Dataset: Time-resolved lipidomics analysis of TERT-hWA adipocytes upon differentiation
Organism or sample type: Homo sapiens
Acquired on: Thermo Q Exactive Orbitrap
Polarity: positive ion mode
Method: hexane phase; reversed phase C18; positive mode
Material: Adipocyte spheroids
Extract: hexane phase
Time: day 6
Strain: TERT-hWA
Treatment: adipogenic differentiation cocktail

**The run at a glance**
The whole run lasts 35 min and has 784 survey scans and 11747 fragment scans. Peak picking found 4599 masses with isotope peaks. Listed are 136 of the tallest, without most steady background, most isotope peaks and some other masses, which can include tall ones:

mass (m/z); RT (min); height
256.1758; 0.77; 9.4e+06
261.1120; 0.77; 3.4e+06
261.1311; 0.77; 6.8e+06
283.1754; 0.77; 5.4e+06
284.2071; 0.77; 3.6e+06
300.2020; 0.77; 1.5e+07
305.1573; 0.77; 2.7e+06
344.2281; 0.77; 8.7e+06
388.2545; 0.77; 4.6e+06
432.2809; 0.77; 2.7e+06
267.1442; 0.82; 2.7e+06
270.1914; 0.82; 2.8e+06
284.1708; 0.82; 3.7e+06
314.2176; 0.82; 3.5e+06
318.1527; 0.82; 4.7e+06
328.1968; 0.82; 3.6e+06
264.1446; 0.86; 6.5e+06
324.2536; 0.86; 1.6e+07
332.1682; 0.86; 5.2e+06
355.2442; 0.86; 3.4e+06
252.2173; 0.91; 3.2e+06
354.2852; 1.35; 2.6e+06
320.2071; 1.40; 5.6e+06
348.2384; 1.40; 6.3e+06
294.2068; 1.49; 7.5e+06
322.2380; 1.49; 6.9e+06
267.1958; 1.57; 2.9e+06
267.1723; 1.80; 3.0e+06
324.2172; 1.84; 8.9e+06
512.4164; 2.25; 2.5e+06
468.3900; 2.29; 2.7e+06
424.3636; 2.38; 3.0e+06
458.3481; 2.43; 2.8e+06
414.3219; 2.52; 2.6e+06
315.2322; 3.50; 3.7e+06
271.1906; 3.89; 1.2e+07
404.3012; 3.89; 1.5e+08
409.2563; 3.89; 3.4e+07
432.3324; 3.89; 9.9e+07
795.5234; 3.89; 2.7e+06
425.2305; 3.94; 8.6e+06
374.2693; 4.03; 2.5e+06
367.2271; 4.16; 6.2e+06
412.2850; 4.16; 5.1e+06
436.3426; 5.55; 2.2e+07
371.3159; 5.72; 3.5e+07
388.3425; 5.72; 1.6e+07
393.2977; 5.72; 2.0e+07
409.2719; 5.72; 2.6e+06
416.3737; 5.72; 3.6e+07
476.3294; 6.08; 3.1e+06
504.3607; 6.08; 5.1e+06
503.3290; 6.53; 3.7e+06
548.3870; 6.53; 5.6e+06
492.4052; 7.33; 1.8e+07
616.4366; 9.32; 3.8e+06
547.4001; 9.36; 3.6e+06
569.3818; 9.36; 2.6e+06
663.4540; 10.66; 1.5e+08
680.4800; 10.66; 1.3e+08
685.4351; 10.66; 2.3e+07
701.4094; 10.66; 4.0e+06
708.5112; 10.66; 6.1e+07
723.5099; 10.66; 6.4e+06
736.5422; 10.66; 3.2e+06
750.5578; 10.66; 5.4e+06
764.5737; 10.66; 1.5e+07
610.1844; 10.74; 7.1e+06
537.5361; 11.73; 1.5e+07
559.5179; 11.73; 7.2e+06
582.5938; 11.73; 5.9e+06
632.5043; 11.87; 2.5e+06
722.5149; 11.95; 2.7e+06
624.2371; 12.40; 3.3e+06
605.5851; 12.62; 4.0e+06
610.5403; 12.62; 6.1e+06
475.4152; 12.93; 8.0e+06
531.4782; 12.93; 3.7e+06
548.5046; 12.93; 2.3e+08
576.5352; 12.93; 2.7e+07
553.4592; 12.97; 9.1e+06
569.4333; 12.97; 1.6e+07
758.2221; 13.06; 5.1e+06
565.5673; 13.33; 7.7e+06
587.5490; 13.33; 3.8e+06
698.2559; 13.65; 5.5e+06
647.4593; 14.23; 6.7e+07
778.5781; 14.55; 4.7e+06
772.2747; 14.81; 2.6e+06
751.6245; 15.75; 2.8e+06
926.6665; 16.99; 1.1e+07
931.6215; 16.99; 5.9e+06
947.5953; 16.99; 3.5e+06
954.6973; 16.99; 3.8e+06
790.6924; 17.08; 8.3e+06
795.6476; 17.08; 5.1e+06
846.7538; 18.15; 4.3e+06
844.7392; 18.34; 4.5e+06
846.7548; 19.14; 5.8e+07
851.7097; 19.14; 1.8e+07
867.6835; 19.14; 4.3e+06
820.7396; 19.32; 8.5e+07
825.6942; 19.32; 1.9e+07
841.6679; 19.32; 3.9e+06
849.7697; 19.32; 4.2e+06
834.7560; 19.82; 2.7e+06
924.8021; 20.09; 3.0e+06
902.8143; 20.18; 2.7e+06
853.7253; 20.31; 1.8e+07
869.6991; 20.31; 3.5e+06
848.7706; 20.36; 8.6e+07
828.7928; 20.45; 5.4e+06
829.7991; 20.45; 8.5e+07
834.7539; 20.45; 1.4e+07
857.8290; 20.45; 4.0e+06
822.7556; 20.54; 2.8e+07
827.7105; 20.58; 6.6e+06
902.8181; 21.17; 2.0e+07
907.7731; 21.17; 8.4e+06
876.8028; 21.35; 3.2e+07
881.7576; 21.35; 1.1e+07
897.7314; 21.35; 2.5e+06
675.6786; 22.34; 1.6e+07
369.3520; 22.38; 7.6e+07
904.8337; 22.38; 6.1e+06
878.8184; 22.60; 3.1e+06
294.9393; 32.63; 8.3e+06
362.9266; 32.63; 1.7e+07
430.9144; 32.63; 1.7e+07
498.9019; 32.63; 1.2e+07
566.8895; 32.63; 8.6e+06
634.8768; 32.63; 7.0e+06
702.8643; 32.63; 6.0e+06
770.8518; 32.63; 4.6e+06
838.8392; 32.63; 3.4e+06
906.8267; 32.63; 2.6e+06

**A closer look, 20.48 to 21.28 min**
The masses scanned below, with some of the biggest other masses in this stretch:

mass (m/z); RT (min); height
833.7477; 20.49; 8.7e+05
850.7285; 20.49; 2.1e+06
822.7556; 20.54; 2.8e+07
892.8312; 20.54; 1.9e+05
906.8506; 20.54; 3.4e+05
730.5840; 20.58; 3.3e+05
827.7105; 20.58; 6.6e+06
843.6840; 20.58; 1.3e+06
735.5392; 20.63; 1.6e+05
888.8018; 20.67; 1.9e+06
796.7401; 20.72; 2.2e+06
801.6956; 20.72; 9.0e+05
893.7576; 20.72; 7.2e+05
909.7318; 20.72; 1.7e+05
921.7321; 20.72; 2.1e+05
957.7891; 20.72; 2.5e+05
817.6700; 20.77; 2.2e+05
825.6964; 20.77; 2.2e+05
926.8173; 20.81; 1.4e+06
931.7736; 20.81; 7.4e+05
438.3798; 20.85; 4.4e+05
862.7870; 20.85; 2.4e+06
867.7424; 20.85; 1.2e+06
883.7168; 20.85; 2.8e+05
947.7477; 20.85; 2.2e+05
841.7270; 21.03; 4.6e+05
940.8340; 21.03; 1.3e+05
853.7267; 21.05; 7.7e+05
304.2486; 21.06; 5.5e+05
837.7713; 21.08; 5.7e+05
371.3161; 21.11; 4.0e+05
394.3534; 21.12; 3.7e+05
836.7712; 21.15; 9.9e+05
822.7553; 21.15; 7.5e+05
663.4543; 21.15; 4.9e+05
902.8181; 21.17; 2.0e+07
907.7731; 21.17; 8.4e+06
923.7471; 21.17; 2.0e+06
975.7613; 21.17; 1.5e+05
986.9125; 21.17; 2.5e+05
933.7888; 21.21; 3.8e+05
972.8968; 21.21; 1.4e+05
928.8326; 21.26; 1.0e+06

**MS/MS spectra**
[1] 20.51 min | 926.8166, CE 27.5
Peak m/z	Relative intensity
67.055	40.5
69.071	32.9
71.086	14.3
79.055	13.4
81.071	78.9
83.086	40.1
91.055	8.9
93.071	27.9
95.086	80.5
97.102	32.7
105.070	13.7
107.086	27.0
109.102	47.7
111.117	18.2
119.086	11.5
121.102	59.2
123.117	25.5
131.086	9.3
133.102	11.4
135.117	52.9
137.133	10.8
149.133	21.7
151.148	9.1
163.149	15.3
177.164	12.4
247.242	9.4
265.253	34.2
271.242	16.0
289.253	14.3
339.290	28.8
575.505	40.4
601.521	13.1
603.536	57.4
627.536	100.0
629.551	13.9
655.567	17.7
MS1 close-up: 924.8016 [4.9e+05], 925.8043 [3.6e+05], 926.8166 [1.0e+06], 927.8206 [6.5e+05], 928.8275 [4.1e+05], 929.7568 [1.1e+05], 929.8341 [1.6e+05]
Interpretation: triacylglycerol; TG 56:5; C59H104O6; [M+NH4]+.
Peaks: 67.055: C5H7+; 69.071: C5H9+; 71.086: C5H11+; 79.055: C6H7+; 81.071: C6H9+; 83.086: C6H11+; 91.055: C7H7+; 93.071: C7H9+; 95.086: C7H11+; 97.102: C7H13+; 105.070: C8H9+; 107.086: C8H11+; 109.102: C8H13+; 111.117: C8H15+; 119.086: C9H11+; 121.102: C9H13+; 123.117: C9H15+; 131.086: C10H11+; 133.102: C10H13+; 135.117: C10H15+; 137.133: C10H17+; 149.133: C11H17+; 151.148: C11H19+; 163.149: C12H19+; 177.164: C13H21+; 247.242: C18H31+; 265.253: C18H33O+; 271.242: C20H31+; 289.253: C20H33O+; 339.290: C21H39O3+; 575.505: C37H67O4+; 601.521: C39H69O4+; 603.536: C39H71O4+; 627.536: C41H71O4+; 655.567: C43H75O4+

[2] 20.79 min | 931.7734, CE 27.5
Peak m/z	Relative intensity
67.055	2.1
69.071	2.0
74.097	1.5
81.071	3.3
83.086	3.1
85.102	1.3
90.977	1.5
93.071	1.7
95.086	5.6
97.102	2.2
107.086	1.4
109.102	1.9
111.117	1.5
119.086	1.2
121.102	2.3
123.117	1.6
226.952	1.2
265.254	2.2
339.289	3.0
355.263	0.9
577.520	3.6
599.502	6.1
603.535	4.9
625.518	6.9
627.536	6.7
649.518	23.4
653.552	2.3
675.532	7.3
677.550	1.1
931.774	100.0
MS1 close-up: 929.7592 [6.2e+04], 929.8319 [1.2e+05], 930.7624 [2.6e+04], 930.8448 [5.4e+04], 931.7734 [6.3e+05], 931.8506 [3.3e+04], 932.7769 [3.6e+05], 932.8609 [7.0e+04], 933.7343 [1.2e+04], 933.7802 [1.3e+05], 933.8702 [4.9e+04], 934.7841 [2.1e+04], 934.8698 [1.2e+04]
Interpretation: This mass peaks at the same time as that of scan 1, and the two masses fit one molecule, C59H104O6, as [M+NH4]+ there and [M+Na]+ here. The ion is then C59H104NaO6+.
Peaks: 67.055: C5H7+; 69.071: C5H9+; 81.071: C6H9+; 83.086: C6H11+; 85.102: C6H13+; 93.071: C7H9+; 95.086: C7H11+; 97.102: C7H13+; 107.086: C8H11+; 109.102: C8H13+; 111.117: C8H15+; 119.086: C9H11+; 121.102: C9H13+; 123.117: C9H15+; 265.254: C18H33O+; 339.289: C19H40NaO3+; 355.263: C22H36NaO2+; 599.502: C37H68NaO4+; 625.518: C39H70NaO4+; 649.518: C41H70NaO4+; 677.550: C43H74NaO4+; 931.774: precursor

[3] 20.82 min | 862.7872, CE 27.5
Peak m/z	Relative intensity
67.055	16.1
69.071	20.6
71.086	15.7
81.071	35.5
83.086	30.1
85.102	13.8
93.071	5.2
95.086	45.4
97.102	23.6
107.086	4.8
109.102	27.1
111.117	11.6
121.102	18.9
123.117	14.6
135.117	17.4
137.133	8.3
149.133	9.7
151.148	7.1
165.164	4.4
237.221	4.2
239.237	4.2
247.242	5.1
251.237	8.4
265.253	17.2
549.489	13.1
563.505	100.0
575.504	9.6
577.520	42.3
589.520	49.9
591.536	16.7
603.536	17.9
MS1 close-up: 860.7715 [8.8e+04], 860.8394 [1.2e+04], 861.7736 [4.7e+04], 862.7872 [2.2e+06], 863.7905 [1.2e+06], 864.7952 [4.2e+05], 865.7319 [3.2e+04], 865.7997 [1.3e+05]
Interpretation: Level 3: TG 51:2 | C54H100O6 | [M+NH4]+. Sum composition; the individual chains are not resolved.
Peaks: 67.055: C5H7+; 69.071: C5H9+; 71.086: C5H11+; 81.071: C6H9+; 83.086: C6H11+; 85.102: C6H13+; 93.071: C7H9+; 95.086: C7H11+; 97.102: C7H13+; 107.086: C8H11+; 109.102: C8H13+; 111.117: C8H15+; 121.102: C9H13+; 123.117: C9H15+; 135.117: C10H15+; 137.133: C10H17+; 149.133: C11H17+; 151.148: C11H19+; 165.164: C12H21+; 237.221: C16H29O+; 239.237: C16H31O+; 247.242: C18H31+; 251.237: C17H31O+; 265.253: C18H33O+; 549.489: C35H65O4+; 563.505: C36H67O4+; 575.504: C37H67O4+; 577.520: C37H69O4+; 589.520: C38H69O4+; 591.536: C38H71O4+; 603.536: C39H71O4+

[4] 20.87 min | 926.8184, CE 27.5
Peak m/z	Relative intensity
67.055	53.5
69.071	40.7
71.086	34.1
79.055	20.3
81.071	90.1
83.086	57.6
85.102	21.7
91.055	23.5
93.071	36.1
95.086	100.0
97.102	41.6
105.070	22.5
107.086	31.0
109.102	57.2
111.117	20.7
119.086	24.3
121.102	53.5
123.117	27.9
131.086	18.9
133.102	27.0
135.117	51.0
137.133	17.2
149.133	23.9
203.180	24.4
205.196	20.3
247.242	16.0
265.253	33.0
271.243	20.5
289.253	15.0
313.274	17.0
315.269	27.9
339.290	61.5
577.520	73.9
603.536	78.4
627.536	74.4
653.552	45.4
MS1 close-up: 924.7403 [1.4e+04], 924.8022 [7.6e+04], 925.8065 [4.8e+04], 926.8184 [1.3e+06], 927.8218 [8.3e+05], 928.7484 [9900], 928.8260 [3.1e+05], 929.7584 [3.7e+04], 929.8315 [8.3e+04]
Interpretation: Lipid: TG 56:5 (C59H104O6, [M+NH4]+).
Peaks: 67.055: C5H7+; 69.071: C5H9+; 71.086: C5H11+; 79.055: C6H7+; 81.071: C6H9+; 83.086: C6H11+; 85.102: C6H13+; 91.055: C7H7+; 93.071: C7H9+; 95.086: C7H11+; 97.102: C7H13+; 105.070: C8H9+; 107.086: C8H11+; 109.102: C8H13+; 111.117: C8H15+; 119.086: C9H11+; 121.102: C9H13+; 123.117: C9H15+; 131.086: C10H11+; 133.102: C10H13+; 135.117: C10H15+; 137.133: C10H17+; 149.133: C11H17+; 203.180: C15H23+; 205.196: C15H25+; 247.242: C18H31+; 265.253: C18H33O+; 271.243: C20H31+; 289.253: C20H33O+; 315.269: C22H35O+; 339.290: C21H39O3+; 577.520: C37H69O4+; 603.536: C39H71O4+; 627.536: C41H71O4+; 653.552: C43H73O4+

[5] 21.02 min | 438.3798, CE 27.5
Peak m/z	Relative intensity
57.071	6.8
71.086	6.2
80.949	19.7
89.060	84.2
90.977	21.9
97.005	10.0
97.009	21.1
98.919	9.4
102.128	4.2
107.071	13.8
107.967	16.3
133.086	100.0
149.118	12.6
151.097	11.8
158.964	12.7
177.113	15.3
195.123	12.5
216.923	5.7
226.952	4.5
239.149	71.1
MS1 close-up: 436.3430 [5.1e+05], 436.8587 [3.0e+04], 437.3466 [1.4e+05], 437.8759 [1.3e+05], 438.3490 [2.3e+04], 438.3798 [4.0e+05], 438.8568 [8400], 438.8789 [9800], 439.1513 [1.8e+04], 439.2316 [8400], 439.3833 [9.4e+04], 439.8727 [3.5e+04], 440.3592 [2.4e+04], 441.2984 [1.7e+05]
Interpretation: Likely formula C23H48O6 ([M+NH4]+, ion C23H52NO6+). (p = 0.90).
Peaks: 57.071: C4H9+; 71.086: C5H11+; 107.071: C4H11O3+; 149.118: C7H17O3+; 151.097: C6H15O4+; 195.123: C8H19O5+; 239.149: C10H23O6+

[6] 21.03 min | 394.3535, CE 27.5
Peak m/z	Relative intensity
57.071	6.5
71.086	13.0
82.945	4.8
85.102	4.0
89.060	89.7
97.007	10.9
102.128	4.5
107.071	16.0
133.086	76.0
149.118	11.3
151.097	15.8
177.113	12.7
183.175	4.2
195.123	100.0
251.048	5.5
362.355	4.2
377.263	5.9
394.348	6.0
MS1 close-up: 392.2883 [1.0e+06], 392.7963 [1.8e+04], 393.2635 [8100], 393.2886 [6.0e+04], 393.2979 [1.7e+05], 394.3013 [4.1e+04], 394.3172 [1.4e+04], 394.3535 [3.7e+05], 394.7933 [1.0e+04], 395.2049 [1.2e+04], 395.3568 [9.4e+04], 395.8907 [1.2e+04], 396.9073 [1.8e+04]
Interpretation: Likely formula C21H44O5 ([M+NH4]+, ion C21H48NO5+). (p = 0.96). Likely class: Organooxygen compounds.
Peaks: 57.071: C4H9+; 71.086: C5H11+; 85.102: C6H13+; 107.071: C4H11O3+; 149.118: C7H17O3+; 151.097: C6H15O4+; 183.175: C12H23O+; 195.123: C8H19O5+
Candidates for C21H44O5 [M+NH4]+, with the chance of each: 2-[2-[2-(2-tridecoxyethoxy)ethoxy]ethoxy]ethanol, CCCCCCCCCCCCCOCCOCCOCCOCCO (13%); 2-[2-[2-(2-tridecan-7-yloxyethoxy)ethoxy]ethoxy]ethanol, CCCCCCC(CCCCCC)OCCOCCOCCOCCO (6%); CCCCCCCCCCCC(C)OCCOCCOCCOCCO (in silico) (4%); none of these (77%)

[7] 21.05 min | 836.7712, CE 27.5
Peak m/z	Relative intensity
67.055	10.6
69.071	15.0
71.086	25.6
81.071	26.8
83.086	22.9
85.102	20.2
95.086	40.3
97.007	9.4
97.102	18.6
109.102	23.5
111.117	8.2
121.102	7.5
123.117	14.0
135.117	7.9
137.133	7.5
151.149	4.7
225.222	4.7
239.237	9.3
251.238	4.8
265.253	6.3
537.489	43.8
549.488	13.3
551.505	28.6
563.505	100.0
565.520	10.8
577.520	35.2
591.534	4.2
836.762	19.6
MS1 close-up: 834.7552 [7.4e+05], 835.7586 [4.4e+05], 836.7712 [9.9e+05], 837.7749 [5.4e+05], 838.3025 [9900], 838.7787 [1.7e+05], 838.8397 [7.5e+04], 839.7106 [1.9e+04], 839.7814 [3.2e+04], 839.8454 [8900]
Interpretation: [M+NH4]+ of TG 49:1, C52H98O6 (rule-based lipid annotation).
Peaks: 67.055: C5H7+; 69.071: C5H9+; 71.086: C5H11+; 81.071: C6H9+; 83.086: C6H11+; 85.102: C6H13+; 95.086: C7H11+; 97.102: C7H13+; 109.102: C8H13+; 111.117: C8H15+; 121.102: C9H13+; 123.117: C9H15+; 135.117: C10H15+; 137.133: C10H17+; 151.149: C11H19+; 225.222: C15H29O+; 239.237: C16H31O+; 251.238: C17H31O+; 265.253: C18H33O+; 537.489: C34H65O4+; 551.505: C35H67O4+; 563.505: C36H67O4+; 565.520: C36H69O4+; 577.520: C37H69O4+

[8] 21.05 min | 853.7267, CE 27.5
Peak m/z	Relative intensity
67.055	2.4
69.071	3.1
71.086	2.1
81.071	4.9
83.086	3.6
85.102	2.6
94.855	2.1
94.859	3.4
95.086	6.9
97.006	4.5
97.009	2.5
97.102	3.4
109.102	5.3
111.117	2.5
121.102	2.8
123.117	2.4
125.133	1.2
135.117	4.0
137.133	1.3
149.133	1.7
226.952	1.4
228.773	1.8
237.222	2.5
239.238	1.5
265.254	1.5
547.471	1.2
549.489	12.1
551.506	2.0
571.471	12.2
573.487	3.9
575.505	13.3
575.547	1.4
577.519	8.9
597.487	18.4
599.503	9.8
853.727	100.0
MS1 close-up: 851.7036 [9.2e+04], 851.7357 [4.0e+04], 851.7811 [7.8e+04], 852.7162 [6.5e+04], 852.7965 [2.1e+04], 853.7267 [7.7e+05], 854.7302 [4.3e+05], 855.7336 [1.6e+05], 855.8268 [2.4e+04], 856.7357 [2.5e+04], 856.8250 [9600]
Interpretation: Likely formula C53H98O6 ([M+Na]+, ion C53H98NaO6+). (p = 0.94).
Peaks: 67.055: C5H7+; 69.071: C5H9+; 71.086: C5H11+; 81.071: C6H9+; 83.086: C6H11+; 85.102: C6H13+; 95.086: C7H11+; 97.102: C7H13+; 109.102: C8H13+; 111.117: C8H15+; 121.102: C9H13+; 123.117: C9H15+; 125.133: C9H17+; 135.117: C10H15+; 137.133: C10H17+; 149.133: C11H17+; 237.222: C16H29O+; 239.238: C16H31O+; 265.254: C18H33O+; 547.471: C33H64NaO4+; 551.506: C35H67O4+; 571.471: C35H64NaO4+; 573.487: C35H66NaO4+; 577.519: C35H70NaO4+; 597.487: C37H66NaO4+; 599.503: C37H68NaO4+; 853.727: precursor

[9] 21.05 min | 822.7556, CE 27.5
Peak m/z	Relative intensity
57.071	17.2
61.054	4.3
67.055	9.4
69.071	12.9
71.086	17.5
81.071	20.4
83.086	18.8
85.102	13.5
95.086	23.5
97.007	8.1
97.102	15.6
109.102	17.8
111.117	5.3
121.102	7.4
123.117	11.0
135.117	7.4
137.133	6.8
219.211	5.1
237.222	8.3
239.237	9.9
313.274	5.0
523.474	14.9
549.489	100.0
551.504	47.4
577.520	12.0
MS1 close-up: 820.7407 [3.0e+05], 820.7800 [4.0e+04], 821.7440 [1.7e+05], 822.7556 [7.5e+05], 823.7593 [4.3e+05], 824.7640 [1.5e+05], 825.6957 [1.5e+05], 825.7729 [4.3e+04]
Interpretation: Level 3: TG 48:1 | C51H96O6 | [M+NH4]+.
Peaks: 57.071: C4H9+; 67.055: C5H7+; 69.071: C5H9+; 71.086: C5H11+; 81.071: C6H9+; 83.086: C6H11+; 85.102: C6H13+; 95.086: C7H11+; 97.102: C7H13+; 109.102: C8H13+; 111.117: C8H15+; 121.102: C9H13+; 123.117: C9H15+; 135.117: C10H15+; 137.133: C10H17+; 219.211: C16H27+; 237.222: C16H29O+; 239.237: C16H31O+; 523.474: C33H63O4+; 549.489: C35H65O4+; 551.504: C35H67O4+; 577.520: C37H69O4+

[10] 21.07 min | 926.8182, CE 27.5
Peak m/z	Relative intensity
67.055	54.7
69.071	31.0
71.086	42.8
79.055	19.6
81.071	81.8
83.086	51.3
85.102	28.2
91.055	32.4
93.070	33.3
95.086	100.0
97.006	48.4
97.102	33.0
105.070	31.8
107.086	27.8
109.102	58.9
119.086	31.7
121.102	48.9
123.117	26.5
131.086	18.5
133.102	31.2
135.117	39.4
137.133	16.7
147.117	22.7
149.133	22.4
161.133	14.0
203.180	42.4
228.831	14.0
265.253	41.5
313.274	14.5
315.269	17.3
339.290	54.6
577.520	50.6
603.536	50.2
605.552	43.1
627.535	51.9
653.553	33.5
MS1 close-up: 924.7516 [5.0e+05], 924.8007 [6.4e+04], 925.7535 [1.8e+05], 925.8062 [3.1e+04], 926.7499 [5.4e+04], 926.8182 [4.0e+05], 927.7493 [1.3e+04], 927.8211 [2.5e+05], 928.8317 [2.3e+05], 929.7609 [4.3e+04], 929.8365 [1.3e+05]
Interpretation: [M+NH4]+ of TG 56:5, C59H104O6 (rule-based lipid annotation).
Peaks: 67.055: C5H7+; 69.071: C5H9+; 71.086: C5H11+; 79.055: C6H7+; 81.071: C6H9+; 83.086: C6H11+; 85.102: C6H13+; 91.055: C7H7+; 93.070: C7H9+; 95.086: C7H11+; 97.102: C7H13+; 105.070: C8H9+; 107.086: C8H11+; 109.102: C8H13+; 119.086: C9H11+; 121.102: C9H13+; 123.117: C9H15+; 131.086: C10H11+; 133.102: C10H13+; 135.117: C10H15+; 137.133: C10H17+; 147.117: C11H15+; 149.133: C11H17+; 161.133: C12H17+; 203.180: C15H23+; 265.253: C18H33O+; 315.269: C22H35O+; 577.520: C37H69O4+; 603.536: C39H71O4+; 605.552: C39H73O4+; 627.535: C41H71O4+; 653.553: C43H73O4+

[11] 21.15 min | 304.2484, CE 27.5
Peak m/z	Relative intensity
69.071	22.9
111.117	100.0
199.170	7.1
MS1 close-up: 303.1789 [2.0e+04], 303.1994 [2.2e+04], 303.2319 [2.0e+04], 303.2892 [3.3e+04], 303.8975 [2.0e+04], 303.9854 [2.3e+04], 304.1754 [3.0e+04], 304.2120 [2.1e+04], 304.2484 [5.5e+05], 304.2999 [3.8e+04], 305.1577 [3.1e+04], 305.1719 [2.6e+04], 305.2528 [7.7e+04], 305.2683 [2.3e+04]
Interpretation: Ion formula C16H34NO4+; adduct and structure open. (p = 1.00). Likely class: Carboxylic acids and derivatives.
Peaks: 69.071: C5H9+; 111.117: C8H15+; 199.170: C12H23O2+

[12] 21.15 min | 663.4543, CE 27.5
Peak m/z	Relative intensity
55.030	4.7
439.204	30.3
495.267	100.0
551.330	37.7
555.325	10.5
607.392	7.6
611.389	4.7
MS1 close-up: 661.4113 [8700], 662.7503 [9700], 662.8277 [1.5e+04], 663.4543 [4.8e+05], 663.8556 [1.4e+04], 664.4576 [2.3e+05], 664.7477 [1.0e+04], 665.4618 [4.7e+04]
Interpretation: [M+H]+, C42H63O4P, CC(C)(C)c1ccc(OP(=O)(Oc2ccc(C(C)(C)C)cc2C(C)(C)C)Oc2ccc(C(C)(C)C)cc2C(C)(C)C)c(C(C)(C)C)c1, Tris(2,4-di-tert-butylphenyl)phosphate [level 2].
Peaks: 439.204: C26H32O4P+; 495.267: C30H40O4P+; 551.330: C34H48O4P+; 607.392: C38H56O4P+ loss of C4H8

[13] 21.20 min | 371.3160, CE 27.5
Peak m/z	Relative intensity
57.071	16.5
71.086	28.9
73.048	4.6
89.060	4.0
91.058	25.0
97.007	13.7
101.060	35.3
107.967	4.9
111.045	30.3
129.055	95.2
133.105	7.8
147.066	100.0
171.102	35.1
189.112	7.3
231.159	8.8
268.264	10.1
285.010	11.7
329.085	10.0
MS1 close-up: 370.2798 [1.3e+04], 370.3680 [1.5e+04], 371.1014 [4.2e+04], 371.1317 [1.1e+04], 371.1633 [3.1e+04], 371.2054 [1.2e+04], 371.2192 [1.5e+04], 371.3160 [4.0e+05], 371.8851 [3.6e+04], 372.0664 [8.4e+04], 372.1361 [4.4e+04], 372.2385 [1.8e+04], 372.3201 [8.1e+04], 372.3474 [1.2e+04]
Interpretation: Formula C22H42O4, ion [M+H]+. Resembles Di(2-ethylhexyl) adipate (CCCCC(CC)COC(=O)CCCCC(=O)OCC(CC)CCCC) but not peak for peak; possibly an isomer.
Peaks: 57.071: C4H9+; 71.086: C5H11+; 101.060: C5H9O2+; 111.045: C6H7O2+; 129.055: C6H9O3+; 147.066: C6H11O4+

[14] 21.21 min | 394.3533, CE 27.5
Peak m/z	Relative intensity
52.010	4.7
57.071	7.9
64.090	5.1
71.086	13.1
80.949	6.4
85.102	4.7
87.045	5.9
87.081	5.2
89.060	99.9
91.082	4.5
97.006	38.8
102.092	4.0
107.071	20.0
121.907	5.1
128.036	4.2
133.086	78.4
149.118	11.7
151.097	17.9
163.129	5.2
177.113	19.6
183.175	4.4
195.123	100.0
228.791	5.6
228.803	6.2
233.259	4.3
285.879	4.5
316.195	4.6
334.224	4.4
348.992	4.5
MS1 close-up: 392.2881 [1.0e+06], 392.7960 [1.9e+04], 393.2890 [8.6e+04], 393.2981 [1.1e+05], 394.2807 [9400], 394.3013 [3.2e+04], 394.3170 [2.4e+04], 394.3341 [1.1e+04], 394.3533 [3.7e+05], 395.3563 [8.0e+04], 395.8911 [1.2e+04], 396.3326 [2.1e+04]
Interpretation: Likely formula C21H44O5 ([M+NH4]+, ion C21H48NO5+). (p = 0.94).
Peaks: 57.071: C4H9+; 71.086: C5H11+; 85.102: C6H13+; 87.045: C4H7O2+; 87.081: C5H11O+; 107.071: C4H11O3+; 149.118: C7H17O3+; 151.097: C6H15O4+; 183.175: C12H23O+; 195.123: C8H19O5+
Candidates for C21H44O5 [M+NH4]+, with the chance of each: 2-[2-[2-(2-tridecoxyethoxy)ethoxy]ethoxy]ethanol, CCCCCCCCCCCCCOCCOCCOCCOCCO (13%); 2-[2-[2-(2-tridecan-7-yloxyethoxy)ethoxy]ethoxy]ethanol, CCCCCCC(CCCCCC)OCCOCCOCCOCCO (6%); CCCCCCCCCCCC(C)OCCOCCOCCOCCO (in silico) (4%); none of these (77%)

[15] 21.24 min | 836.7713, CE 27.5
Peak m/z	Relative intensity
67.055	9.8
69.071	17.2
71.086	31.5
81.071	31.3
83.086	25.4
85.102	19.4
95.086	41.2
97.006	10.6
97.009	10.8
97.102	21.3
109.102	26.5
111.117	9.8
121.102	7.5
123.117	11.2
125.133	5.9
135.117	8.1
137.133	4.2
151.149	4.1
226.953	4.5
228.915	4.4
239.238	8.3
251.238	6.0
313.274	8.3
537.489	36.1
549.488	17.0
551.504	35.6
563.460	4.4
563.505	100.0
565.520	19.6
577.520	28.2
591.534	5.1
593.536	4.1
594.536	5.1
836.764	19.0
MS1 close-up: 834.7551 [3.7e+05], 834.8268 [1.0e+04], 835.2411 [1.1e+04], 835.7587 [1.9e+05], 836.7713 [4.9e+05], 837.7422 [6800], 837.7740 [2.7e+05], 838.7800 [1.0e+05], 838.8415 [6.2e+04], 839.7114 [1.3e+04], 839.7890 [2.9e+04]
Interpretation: triacylglycerol; TG 49:1; C52H98O6; [M+NH4]+. Sum composition; the individual chains are not resolved.
Peaks: 67.055: C5H7+; 69.071: C5H9+; 71.086: C5H11+; 81.071: C6H9+; 83.086: C6H11+; 85.102: C6H13+; 95.086: C7H11+; 97.102: C7H13+; 109.102: C8H13+; 111.117: C8H15+; 121.102: C9H13+; 123.117: C9H15+; 125.133: C9H17+; 135.117: C10H15+; 137.133: C10H17+; 151.149: C11H19+; 239.238: C16H31O+; 251.238: C17H31O+; 537.489: C34H65O4+; 549.488: C35H65O4+; 551.504: C35H67O4+; 563.505: C36H67O4+; 565.520: C36H69O4+; 577.520: C37H69O4+

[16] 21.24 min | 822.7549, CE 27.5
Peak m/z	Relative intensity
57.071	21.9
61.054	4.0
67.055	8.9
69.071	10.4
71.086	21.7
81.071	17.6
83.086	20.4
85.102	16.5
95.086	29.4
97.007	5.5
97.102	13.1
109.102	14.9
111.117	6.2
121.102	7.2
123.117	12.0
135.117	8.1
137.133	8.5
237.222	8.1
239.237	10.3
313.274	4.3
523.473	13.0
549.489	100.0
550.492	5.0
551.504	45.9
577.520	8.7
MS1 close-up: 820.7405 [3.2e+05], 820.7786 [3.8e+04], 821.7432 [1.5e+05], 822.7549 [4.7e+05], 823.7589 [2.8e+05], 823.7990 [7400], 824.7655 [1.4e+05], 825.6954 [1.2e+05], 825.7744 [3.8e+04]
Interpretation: triacylglycerol; TG 48:1; C51H96O6; [M+NH4]+.
Peaks: 57.071: C4H9+; 67.055: C5H7+; 69.071: C5H9+; 71.086: C5H11+; 81.071: C6H9+; 83.086: C6H11+; 85.102: C6H13+; 95.086: C7H11+; 97.102: C7H13+; 109.102: C8H13+; 111.117: C8H15+; 121.102: C9H13+; 123.117: C9H15+; 135.117: C10H15+; 137.133: C10H17+; 237.222: C16H29O+; 239.237: C16H31O+; 313.274: C19H37O3+; 523.473: C33H63O4+; 549.489: C35H65O4+; 551.504: C35H67O4+; 577.520: C37H69O4+

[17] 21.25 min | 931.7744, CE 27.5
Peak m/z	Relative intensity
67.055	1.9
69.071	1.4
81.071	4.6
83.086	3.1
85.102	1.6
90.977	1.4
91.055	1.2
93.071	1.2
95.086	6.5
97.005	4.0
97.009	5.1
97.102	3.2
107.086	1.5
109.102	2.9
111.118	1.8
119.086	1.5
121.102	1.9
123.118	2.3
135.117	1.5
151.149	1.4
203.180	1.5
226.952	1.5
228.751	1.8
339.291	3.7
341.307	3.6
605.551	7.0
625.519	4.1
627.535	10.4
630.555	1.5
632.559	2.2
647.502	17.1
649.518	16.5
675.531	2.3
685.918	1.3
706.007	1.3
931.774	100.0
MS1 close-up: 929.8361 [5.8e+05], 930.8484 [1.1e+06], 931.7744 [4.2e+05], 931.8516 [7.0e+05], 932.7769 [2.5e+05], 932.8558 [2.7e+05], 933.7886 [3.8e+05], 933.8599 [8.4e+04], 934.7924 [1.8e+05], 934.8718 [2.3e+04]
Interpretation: This mass peaks at the same time as that of scan 1, and together they fit one molecule, C59H104O6, as [M+NH4]+ there and [M+Na]+ here. That would make the ion C59H104NaO6+.
Peaks: 67.055: C5H7+; 69.071: C5H9+; 81.071: C6H9+; 83.086: C6H11+; 85.102: C6H13+; 91.055: C7H7+; 93.071: C7H9+; 95.086: C7H11+; 97.102: C7H13+; 107.086: C8H11+; 109.102: C8H13+; 111.118: C8H15+; 119.086: C9H11+; 121.102: C9H13+; 123.118: C9H15+; 135.117: C10H15+; 151.149: C11H19+; 203.180: C15H23+; 339.291: C21H39O3+; 341.307: C21H41O3+; 605.551: C37H74NaO4+; 625.519: C39H70NaO4+; 627.535: C39H72NaO4+; 647.502: C41H68NaO4+; 649.518: C41H70NaO4+; 931.774: precursor

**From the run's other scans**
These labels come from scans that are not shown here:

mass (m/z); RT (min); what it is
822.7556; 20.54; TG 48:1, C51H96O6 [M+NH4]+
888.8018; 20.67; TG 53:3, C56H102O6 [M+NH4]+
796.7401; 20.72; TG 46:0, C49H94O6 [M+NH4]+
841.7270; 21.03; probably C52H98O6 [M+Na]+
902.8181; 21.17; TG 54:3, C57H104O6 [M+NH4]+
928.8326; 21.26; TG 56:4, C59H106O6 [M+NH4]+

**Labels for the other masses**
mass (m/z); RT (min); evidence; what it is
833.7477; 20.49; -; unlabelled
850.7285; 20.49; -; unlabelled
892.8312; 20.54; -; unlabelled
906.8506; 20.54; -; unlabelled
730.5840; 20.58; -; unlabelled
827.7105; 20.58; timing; probably [M+Na]+ of the molecule that gives 822.7556 (TG 48:1)
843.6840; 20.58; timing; probably [M+K]+ of the molecule that gives 822.7556 (TG 48:1)
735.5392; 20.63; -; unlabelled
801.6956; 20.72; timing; probably [M+Na]+ of the molecule that gives 796.7401 (TG 46:0)
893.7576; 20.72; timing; probably [M+Na]+ of the molecule that gives 888.8018 (TG 53:3)
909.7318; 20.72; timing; probably [M+K]+ of the molecule that gives 888.8018 (TG 53:3)
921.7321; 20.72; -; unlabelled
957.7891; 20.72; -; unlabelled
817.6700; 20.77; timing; probably [M+K]+ of the molecule that gives 796.7401 (TG 46:0)
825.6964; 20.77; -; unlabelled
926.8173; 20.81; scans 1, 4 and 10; TG 56:5, C59H104O6 [M+NH4]+
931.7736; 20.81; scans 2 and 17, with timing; probably [M+Na]+ of the molecule that gives 926.8173 (TG 56:5)
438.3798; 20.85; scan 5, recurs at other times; probably C23H48O6 [M+NH4]+ (perhaps background, or a peak's tail)
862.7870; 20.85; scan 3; TG 51:2, C54H100O6 [M+NH4]+
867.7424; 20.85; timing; probably [M+Na]+ of the molecule that gives 862.7870 (TG 51:2)
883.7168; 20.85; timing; probably [M+K]+ of the molecule that gives 862.7870 (TG 51:2)
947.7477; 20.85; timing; probably [M+K]+ of the molecule that gives 926.8173 (TG 56:5)
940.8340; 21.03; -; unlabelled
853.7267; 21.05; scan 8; probably C53H98O6 [M+Na]+
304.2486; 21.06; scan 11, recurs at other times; C16H34NO4+ (perhaps background, or a peak's tail)
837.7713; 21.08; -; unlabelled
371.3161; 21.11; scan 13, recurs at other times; tentatively Di(2-ethylhexyl) adipate or an isomer, C22H42O4 [M+H]+, usually a lab contaminant (perhaps background, or a peak's tail)
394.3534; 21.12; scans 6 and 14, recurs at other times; probably C21H44O5 [M+NH4]+ (perhaps background, or a peak's tail)
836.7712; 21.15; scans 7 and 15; TG 49:1, C52H98O6 [M+NH4]+
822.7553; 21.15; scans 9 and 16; TG 48:1, C51H96O6 [M+NH4]+
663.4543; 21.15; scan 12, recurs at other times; putatively Tris(2,4-di-tert-butylphenyl)phosphate, C42H63O4P [M+H]+, usually a lab contaminant (perhaps background, or a peak's tail)
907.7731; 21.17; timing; probably [M+Na]+ of the molecule that gives 902.8181 (TG 54:3)
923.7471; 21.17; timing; probably [M+K]+ of the molecule that gives 902.8181 (TG 54:3)
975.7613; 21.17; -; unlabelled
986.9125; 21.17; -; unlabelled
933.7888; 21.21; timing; probably [M+Na]+ of the molecule that gives 928.8326 (TG 56:4)
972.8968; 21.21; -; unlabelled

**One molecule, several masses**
- At 20.54 min, 3 masses probably come from one molecule, TG 48:1 (C51H96O6): 822.7556 [M+NH4]+, 827.7105 [M+Na]+ and 843.6840 [M+K]+.
- At 20.67 min, 3 masses probably come from one molecule, TG 53:3 (C56H102O6): 888.8018 [M+NH4]+, 893.7576 [M+Na]+ and 909.7318 [M+K]+.
- At 20.72 min, 3 masses probably come from one molecule, TG 46:0 (C49H94O6): 796.7401 [M+NH4]+, 801.6956 [M+Na]+ and 817.6700 [M+K]+.
- At 20.81 min, 3 masses probably come from one molecule, TG 56:5 (C59H104O6): 926.8173 [M+NH4]+, 931.7736 [M+Na]+ and 947.7477 [M+K]+.
- At 20.85 min, 3 masses probably come from one molecule, TG 51:2 (C54H100O6): 862.7870 [M+NH4]+, 867.7424 [M+Na]+ and 883.7168 [M+K]+.
- At 21.17 min, 3 masses probably come from one molecule, TG 54:3 (C57H104O6): 902.8181 [M+NH4]+, 907.7731 [M+Na]+ and 923.7471 [M+K]+.
- At 21.26 min, 2 masses probably come from one molecule, TG 56:4 (C59H106O6): 928.8326 [M+NH4]+ and 933.7888 [M+Na]+.